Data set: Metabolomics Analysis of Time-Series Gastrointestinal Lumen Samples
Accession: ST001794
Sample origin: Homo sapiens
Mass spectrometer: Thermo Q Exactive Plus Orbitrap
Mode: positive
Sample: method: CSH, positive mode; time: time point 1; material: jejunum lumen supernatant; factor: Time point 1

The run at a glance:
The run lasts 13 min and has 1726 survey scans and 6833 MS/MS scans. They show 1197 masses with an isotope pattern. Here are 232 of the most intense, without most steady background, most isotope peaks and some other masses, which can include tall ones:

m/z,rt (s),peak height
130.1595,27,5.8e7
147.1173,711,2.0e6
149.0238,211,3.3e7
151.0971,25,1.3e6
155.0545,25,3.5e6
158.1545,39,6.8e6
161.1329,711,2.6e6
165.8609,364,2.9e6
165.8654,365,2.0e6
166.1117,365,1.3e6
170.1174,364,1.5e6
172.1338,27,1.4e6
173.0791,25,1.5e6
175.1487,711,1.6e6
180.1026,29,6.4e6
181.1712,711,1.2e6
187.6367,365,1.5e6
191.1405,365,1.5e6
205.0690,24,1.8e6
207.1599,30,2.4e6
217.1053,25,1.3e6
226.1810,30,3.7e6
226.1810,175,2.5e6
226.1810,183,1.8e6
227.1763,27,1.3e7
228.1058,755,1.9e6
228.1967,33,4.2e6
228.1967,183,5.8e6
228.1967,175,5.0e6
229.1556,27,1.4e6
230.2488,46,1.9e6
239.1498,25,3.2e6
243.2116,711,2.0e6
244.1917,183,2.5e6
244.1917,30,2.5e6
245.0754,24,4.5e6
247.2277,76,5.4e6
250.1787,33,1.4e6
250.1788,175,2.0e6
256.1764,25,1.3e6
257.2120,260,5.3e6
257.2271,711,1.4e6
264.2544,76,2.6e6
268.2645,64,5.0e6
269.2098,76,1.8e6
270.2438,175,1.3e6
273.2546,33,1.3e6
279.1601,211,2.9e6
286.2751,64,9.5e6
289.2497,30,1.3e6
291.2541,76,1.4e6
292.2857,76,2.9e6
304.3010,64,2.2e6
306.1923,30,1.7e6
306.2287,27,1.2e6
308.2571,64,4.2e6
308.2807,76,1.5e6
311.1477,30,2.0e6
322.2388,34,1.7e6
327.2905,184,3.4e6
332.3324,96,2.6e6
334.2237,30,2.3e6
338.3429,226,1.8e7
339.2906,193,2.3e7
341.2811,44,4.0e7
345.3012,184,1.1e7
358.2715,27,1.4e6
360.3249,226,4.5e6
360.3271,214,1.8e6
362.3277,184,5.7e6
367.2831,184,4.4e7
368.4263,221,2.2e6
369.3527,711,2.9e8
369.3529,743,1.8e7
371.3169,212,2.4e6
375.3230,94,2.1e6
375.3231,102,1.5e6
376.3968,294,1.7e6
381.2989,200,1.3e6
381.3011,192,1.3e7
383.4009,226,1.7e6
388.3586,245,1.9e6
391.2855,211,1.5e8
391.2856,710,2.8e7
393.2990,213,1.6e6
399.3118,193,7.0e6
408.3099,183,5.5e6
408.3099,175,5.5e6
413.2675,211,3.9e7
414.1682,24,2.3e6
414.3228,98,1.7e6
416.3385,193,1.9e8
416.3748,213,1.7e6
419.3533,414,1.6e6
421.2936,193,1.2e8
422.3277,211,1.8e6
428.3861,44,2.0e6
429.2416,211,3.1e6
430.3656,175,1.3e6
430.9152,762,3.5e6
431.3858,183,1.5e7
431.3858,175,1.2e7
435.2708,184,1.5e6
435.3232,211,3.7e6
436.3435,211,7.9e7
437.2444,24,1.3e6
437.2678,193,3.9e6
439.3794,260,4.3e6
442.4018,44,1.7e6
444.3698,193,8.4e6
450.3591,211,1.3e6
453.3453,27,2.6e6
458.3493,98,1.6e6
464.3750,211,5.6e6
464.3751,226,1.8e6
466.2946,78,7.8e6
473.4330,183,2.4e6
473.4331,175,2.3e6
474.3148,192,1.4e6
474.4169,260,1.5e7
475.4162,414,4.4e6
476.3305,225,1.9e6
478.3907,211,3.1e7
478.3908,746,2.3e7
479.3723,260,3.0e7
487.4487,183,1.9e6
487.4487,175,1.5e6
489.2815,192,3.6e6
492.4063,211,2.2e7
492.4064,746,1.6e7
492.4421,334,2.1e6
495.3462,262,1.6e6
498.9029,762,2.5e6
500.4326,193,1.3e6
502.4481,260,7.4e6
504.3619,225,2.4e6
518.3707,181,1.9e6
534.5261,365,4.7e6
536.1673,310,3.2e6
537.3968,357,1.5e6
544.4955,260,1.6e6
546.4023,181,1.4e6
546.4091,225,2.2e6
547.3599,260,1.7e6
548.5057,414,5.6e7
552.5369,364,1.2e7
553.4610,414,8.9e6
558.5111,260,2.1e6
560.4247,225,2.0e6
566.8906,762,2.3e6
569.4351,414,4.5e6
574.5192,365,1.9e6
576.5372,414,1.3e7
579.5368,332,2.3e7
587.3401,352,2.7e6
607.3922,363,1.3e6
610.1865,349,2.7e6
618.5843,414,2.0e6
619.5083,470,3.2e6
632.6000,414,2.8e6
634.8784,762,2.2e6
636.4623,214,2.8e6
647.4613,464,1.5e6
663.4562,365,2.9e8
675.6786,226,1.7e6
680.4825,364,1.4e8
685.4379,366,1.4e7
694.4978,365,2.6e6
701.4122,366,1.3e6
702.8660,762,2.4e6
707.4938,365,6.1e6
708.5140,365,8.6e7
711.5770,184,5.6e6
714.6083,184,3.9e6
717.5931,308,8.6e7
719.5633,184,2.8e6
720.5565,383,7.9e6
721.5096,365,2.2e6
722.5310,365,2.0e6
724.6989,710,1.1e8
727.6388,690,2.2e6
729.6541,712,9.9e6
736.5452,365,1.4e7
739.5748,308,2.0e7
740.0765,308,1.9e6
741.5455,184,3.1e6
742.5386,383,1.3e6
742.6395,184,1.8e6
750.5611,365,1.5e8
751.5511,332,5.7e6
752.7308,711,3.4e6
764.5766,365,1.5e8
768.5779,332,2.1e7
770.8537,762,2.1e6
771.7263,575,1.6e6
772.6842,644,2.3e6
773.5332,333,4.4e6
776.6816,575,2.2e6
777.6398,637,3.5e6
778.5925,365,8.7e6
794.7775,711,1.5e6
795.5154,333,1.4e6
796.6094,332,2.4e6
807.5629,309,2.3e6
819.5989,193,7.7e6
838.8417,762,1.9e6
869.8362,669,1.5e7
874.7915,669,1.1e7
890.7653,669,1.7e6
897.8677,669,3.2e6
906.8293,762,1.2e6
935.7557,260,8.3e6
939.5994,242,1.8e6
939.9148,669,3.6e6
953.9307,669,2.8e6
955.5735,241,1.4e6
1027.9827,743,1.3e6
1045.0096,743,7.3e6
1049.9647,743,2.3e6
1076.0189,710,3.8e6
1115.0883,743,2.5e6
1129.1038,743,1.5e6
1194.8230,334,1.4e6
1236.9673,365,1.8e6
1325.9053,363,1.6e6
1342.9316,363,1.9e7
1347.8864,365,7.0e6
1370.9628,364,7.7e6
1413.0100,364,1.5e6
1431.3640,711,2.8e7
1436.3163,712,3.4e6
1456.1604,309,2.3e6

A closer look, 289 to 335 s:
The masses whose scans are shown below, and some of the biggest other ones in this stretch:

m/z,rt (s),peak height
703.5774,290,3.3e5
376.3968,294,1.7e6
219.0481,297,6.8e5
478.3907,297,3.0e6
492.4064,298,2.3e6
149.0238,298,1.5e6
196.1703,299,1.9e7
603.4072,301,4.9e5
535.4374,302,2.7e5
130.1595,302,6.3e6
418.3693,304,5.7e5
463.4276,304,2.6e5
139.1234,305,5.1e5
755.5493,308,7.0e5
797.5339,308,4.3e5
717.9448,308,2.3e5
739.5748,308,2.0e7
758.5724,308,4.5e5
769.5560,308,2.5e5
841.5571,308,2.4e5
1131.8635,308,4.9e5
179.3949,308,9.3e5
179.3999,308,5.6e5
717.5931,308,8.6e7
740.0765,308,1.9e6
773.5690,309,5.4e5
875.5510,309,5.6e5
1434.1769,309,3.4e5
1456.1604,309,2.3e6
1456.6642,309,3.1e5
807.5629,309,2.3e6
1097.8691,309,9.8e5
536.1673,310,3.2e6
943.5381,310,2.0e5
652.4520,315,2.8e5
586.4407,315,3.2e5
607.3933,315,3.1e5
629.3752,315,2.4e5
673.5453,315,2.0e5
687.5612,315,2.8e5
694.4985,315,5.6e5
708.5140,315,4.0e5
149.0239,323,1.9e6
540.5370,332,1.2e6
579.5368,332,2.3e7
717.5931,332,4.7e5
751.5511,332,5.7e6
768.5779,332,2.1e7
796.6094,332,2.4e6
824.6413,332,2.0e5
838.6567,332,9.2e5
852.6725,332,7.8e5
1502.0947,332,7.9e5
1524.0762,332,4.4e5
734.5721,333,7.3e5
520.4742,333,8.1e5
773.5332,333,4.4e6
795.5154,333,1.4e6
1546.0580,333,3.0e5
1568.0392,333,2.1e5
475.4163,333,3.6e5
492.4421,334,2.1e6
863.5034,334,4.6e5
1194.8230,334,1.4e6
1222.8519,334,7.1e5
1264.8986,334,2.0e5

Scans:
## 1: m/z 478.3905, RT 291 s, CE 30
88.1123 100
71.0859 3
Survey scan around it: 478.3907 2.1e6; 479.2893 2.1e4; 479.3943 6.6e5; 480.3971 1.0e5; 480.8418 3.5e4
The ion is C29H52NO4+. Class: Steroids and steroid derivatives.
Peak assignments:
- 88.1123 C5H14N+

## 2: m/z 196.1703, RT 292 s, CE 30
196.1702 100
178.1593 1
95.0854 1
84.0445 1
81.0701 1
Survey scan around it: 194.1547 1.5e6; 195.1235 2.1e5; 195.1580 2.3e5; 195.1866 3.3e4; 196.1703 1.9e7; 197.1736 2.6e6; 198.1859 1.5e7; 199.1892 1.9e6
The ion is C12H22NO+.
Peak assignments:
- 81.0701 C6H9+
- 84.0445 C4H6NO+
- 95.0854 C7H11+
- 178.1593 C12H20N+ loss of H2O
- 196.1702 C12H22NO+ (precursor)

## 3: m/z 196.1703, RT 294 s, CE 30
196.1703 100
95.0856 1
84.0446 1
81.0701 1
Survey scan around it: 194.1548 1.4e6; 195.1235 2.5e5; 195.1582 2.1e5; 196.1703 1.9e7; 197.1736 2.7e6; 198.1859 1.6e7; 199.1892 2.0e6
The ion is C12H22NO+.
Peak assignments:
- 81.0701 C6H9+
- 84.0446 C4H6NO+
- 95.0856 C7H11+
- 196.1703 C12H22NO+ (precursor)

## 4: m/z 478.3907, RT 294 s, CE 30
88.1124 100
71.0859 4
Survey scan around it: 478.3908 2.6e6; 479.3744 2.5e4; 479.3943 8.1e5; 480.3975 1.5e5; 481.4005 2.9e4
The ion is C29H52NO4+.
Peak assignments:
- 88.1124 C5H14N+

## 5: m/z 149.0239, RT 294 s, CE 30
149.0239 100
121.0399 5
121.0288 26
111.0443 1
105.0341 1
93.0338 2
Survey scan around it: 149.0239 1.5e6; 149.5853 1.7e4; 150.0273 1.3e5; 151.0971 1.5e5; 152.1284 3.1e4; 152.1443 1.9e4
The ion is C8H5O3+. May be an in-source fragment.
Peak assignments:
- 93.0338 C6H5O+ loss of C2O2
- 121.0288 C7H5O2+ loss of CO
- 149.0239 C8H5O3+ (precursor)

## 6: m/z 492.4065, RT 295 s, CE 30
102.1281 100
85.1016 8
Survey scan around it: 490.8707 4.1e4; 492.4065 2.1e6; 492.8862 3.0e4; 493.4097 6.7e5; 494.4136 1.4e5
Tentative composition C30H54NO4+.
Peak assignments:
- 85.1016 C6H13+

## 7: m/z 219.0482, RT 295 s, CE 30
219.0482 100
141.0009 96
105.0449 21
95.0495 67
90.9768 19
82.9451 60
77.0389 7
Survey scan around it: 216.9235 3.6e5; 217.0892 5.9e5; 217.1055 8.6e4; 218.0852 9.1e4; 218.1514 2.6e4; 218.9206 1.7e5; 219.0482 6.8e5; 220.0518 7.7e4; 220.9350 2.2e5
[M+H]+ of C12H10O2S: Diphenylsulfone, O=S(=O)(c1ccccc1)c1ccccc1.
Chance of each structure for C12H10O2S [M+H]+:
- Diphenylsulfone, O=S(=O)(c1ccccc1)c1ccccc1: 91%
- none of these: 9%
Peak assignments:
- 77.0389 C6H5+ phenyl
- 95.0495 C6H7O+
- 141.0009 C6H5O2S+ (*S(=O)(=O)c1ccccc1)
- 219.0482 C12H11O2S+ (precursor)

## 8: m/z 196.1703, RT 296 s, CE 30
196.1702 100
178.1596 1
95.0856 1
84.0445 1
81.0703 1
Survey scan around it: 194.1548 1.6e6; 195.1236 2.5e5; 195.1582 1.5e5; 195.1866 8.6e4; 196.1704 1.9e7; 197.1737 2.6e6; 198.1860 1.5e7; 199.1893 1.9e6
The ion is C12H22NO+.
Peak assignments:
- 81.0703 C6H9+
- 84.0445 C4H6NO+
- 95.0856 C7H11+
- 178.1596 C12H20N+ loss of H2O
- 196.1702 C12H22NO+ (precursor)

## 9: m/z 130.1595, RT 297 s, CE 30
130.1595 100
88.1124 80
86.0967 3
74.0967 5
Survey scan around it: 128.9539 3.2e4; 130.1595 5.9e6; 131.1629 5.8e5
The ion is C8H20N+.
Peak assignments:
- 74.0967 C4H12N+ loss of C4H8
- 88.1124 C5H14N+ loss of C3H6
- 130.1595 C8H20N+ (precursor)

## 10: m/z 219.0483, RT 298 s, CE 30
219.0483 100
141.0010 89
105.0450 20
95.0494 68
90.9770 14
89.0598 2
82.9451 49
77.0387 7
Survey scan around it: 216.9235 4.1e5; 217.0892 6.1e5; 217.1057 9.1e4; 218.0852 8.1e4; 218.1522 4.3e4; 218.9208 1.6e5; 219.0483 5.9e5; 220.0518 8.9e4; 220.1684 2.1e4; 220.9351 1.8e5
[M+H]+ of C12H10O2S: Diphenylsulfone, O=S(=O)(c1ccccc1)c1ccccc1. Class: Benzene and substituted derivatives.
Chance of each structure for C12H10O2S [M+H]+:
- Diphenylsulfone, O=S(=O)(c1ccccc1)c1ccccc1: 91%
- none of these: 9%
Peak assignments:
- 77.0387 C6H5+ phenyl
- 95.0494 C6H7O+
- 141.0010 C6H5O2S+ (*S(=O)(=O)c1ccccc1)
- 219.0483 C12H11O2S+ (precursor)

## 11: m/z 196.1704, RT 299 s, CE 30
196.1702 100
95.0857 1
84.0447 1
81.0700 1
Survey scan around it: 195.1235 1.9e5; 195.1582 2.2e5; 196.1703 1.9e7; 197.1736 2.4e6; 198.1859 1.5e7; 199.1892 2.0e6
The ion is C12H22NO+.
Peak assignments:
- 81.0700 C6H9+
- 84.0447 C4H6NO+
- 95.0857 C7H11+
- 196.1702 C12H22NO+ (precursor)

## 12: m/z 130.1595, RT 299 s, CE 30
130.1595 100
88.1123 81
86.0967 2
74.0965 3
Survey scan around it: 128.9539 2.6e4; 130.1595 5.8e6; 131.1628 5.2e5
The ion is C8H20N+.
Peak assignments:
- 74.0965 C4H12N+ loss of C4H8
- 88.1123 C5H14N+ loss of C3H6
- 130.1595 C8H20N+ (precursor)

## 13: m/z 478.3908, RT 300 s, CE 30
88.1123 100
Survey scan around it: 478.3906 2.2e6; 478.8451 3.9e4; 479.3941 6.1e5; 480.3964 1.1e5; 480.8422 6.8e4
The ion is C29H52NO4+. Class: Steroids and steroid derivatives.
Peak assignments:
- 88.1123 C5H14N+

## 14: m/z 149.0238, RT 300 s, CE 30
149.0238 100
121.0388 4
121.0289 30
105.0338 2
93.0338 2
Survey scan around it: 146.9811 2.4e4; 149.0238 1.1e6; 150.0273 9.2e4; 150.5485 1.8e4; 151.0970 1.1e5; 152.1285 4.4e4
The ion is C8H5O3+. May be an in-source fragment.
Peak assignments:
- 93.0338 C6H5O+ loss of C2O2
- 105.0338 C7H5O+ loss of CO2
- 121.0289 C7H5O2+ loss of CO
- 149.0238 C8H5O3+ (precursor)

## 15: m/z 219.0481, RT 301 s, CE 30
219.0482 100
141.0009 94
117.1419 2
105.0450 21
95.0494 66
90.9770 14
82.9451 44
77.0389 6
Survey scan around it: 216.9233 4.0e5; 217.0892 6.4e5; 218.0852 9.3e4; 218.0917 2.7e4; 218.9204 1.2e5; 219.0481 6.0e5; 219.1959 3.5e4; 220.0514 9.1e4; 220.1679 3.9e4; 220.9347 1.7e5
[M+H]+ of C12H10O2S: Diphenylsulfone, O=S(=O)(c1ccccc1)c1ccccc1.
Chance of each structure for C12H10O2S [M+H]+:
- Diphenylsulfone, O=S(=O)(c1ccccc1)c1ccccc1: 91%
- none of these: 9%
Peak assignments:
- 77.0389 C6H5+ phenyl
- 95.0494 C6H7O+
- 141.0009 C6H5O2S+ (*S(=O)(=O)c1ccccc1)
- 219.0482 C12H11O2S+ (precursor)

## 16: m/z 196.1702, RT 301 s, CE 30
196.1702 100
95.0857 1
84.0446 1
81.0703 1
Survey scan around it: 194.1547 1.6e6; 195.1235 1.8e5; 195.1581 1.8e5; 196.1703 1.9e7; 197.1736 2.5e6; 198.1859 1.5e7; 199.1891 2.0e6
The ion is C12H22NO+.
Peak assignments:
- 81.0703 C6H9+
- 84.0446 C4H6NO+
- 95.0857 C7H11+
- 196.1702 C12H22NO+ (precursor)

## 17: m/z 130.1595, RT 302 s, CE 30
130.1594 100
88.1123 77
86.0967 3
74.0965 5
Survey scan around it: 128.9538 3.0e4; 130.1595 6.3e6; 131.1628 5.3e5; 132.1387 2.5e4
The ion is C8H20N+.
Peak assignments:
- 74.0965 C4H12N+ loss of C4H8
- 88.1123 C5H14N+ loss of C3H6
- 130.1594 C8H20N+ (precursor)

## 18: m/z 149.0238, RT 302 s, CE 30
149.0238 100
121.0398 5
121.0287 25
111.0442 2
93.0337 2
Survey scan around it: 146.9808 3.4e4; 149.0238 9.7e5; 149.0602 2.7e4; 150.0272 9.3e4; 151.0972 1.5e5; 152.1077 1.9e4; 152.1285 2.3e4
The ion is C8H5O3+. May be an in-source fragment.
Peak assignments:
- 93.0337 C6H5O+ loss of C2O2
- 121.0287 C7H5O2+ loss of CO
- 149.0238 C8H5O3+ (precursor)

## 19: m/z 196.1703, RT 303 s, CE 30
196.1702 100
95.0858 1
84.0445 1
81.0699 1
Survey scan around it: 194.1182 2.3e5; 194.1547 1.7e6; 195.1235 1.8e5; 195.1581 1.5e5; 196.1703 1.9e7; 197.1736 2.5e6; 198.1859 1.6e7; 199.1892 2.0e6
The ion is C12H22NO+.
Peak assignments:
- 81.0699 C6H9+
- 84.0445 C4H6NO+
- 95.0858 C7H11+
- 196.1702 C12H22NO+ (precursor)

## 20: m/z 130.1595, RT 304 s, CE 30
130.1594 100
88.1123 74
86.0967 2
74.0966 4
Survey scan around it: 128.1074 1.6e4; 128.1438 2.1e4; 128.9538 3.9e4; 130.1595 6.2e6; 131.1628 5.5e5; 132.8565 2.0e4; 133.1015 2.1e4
The ion is C8H20N+.
Peak assignments:
- 74.0966 C4H12N+ loss of C4H8
- 88.1123 C5H14N+ loss of C3H6
- 130.1594 C8H20N+ (precursor)

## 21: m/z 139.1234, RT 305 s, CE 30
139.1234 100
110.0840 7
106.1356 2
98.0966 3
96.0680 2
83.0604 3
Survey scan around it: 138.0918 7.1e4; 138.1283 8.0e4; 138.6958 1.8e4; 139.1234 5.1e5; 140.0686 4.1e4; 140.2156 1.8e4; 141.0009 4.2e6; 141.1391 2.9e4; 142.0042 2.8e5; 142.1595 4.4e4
The ion is C8H15N2+.
Peak assignments:
- 83.0604 C4H7N2+ loss of C4H8
- 98.0966 C6H12N+ loss of C2H3N
- 139.1234 C8H15N2+ (precursor)

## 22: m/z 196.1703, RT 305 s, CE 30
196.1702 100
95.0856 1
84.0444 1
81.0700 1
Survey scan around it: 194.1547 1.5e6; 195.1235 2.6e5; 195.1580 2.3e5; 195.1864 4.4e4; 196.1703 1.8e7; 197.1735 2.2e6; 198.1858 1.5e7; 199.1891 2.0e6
The ion is C12H22NO+.
Peak assignments:
- 81.0700 C6H9+
- 84.0444 C4H6NO+
- 95.0856 C7H11+
- 196.1702 C12H22NO+ (precursor)

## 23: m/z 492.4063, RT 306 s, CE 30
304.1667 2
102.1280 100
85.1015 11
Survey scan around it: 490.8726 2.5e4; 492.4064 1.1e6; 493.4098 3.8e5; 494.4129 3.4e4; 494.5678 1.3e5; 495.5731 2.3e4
Tentative composition C30H54NO4+.
Peak assignments:
- 85.1015 C6H13+

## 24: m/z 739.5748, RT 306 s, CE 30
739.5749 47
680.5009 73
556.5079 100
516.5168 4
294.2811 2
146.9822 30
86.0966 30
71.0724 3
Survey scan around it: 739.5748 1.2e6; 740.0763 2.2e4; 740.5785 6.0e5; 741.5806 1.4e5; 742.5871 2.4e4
Ion C40H81N2NaO6P+, likely [M+Na]+ of C40H81N2O6P; structure open.
Peak assignments:
- 86.0966 C5H12N+
- 146.9822 C2H5NaO4P+
- 516.5168 C35H66NO+
- 556.5079 C35H67NNaO2+
- 680.5009 C37H72NNaO6P+ loss of C3H9N
- 739.5749 C40H81N2NaO6P+ (precursor)

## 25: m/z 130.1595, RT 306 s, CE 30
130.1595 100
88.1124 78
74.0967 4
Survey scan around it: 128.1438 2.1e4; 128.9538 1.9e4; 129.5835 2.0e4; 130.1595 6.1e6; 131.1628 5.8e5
The ion is C8H20N+.
Peak assignments:
- 74.0967 C4H12N+ loss of C4H8
- 88.1124 C5H14N+ loss of C3H6
- 130.1595 C8H20N+ (precursor)

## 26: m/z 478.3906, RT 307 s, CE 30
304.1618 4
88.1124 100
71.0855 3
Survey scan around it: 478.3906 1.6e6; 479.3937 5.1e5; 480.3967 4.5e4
The ion is C29H52NO4+. Class: Steroids and steroid derivatives.
Peak assignments:
- 88.1124 C5H14N+

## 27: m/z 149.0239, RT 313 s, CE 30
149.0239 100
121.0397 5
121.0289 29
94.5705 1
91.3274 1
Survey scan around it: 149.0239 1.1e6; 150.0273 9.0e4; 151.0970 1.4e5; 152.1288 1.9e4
The ion is C8H5O3+. May be an in-source fragment.
Peak assignments:
- 121.0289 C7H5O2+ loss of CO
- 149.0239 C8H5O3+ (precursor)

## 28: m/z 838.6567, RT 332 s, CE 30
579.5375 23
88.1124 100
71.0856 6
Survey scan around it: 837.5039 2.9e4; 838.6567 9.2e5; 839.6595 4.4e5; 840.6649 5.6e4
By mass alone: 88.1124 C5H14N+, 71.0856 C5H11+.

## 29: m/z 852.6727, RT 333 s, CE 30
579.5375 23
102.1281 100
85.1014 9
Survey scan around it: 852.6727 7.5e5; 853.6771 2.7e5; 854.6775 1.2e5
By mass alone: 102.1281 C6H16N+, 85.1014 C6H13+.

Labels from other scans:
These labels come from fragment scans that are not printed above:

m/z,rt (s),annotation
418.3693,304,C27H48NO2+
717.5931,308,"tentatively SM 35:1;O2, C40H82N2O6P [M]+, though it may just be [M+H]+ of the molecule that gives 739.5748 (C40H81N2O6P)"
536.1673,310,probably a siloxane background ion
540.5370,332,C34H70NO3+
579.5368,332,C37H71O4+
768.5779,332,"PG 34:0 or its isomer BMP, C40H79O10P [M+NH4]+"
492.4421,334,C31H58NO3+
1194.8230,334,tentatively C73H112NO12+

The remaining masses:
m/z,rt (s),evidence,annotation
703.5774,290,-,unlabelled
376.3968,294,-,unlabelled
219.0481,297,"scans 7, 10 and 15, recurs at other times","Diphenylsulfone, C12H10O2S [M+H]+, usually a lab contaminant (perhaps background, or a peak's tail)"
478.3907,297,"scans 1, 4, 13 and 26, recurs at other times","C29H52NO4+ (perhaps background, or a peak's tail)"
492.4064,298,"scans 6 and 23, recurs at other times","tentatively C30H54NO4+ (perhaps background, or a peak's tail)"
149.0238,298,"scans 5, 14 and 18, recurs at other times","C8H5O3+ (perhaps background, or a peak's tail)"
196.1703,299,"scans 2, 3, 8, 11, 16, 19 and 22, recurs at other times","C12H22NO+ (perhaps background, or a peak's tail)"
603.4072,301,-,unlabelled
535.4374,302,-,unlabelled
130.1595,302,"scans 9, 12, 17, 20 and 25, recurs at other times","C8H20N+ (perhaps background, or a peak's tail)"
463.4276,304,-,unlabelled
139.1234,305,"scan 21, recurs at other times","C8H15N2+ (perhaps background, or a peak's tail)"
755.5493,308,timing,probably [M+K]+ of the molecule that gives 739.5748 (C40H81N2O6P)
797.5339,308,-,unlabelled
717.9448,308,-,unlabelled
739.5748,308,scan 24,probably C40H81N2O6P [M+Na]+
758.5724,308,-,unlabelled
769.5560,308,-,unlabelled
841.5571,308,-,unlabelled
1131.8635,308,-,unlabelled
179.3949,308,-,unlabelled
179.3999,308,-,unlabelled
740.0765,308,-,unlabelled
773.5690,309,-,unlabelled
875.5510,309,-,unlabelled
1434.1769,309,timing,probably [2M+H]+ of the molecule that gives 739.5748 (C40H81N2O6P)
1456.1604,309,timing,probably [2M+Na]+ of the molecule that gives 739.5748 (C40H81N2O6P)
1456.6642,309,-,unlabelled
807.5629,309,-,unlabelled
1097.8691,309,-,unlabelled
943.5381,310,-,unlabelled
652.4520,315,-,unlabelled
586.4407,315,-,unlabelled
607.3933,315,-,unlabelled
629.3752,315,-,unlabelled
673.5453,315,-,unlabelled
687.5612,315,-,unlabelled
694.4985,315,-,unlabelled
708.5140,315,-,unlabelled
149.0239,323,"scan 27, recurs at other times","C8H5O3+ (perhaps background, or a peak's tail)"
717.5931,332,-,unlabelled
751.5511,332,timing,probably [M+H]+ of the molecule that gives 768.5779 (PG 34:0 or its isomer BMP)
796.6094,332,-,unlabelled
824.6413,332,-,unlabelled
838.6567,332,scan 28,unlabelled
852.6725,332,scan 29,unlabelled
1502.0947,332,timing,probably [2M+H]+ of the molecule that gives 768.5779 (PG 34:0 or its isomer BMP)
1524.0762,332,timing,probably [2M+Na]+ of the molecule that gives 768.5779 (PG 34:0 or its isomer BMP)
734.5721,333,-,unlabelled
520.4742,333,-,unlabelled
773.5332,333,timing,probably [M+Na]+ of the molecule that gives 768.5779 (PG 34:0 or its isomer BMP)
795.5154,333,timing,probably [M+2Na-H]+ of the molecule that gives 768.5779 (PG 34:0 or its isomer BMP)
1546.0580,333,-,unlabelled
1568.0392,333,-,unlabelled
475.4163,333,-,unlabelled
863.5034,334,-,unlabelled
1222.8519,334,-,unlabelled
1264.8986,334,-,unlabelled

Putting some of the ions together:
- At 308 s, 4 masses probably come from one molecule, C40H81N2O6P: 739.5748 [M+Na]+, 755.5493 [M+K]+, 1434.1769 [2M+H]+ and 1456.1604 [2M+Na]+.
- At 332 s, 6 masses probably come from one molecule, PG 34:0 or its isomer BMP (C40H79O10P): 768.5779 [M+NH4]+, 751.5511 [M+H]+, 773.5332 [M+Na]+, 795.5154 [M+2Na-H]+, 1502.0947 [2M+H]+ and 1524.0762 [2M+Na]+.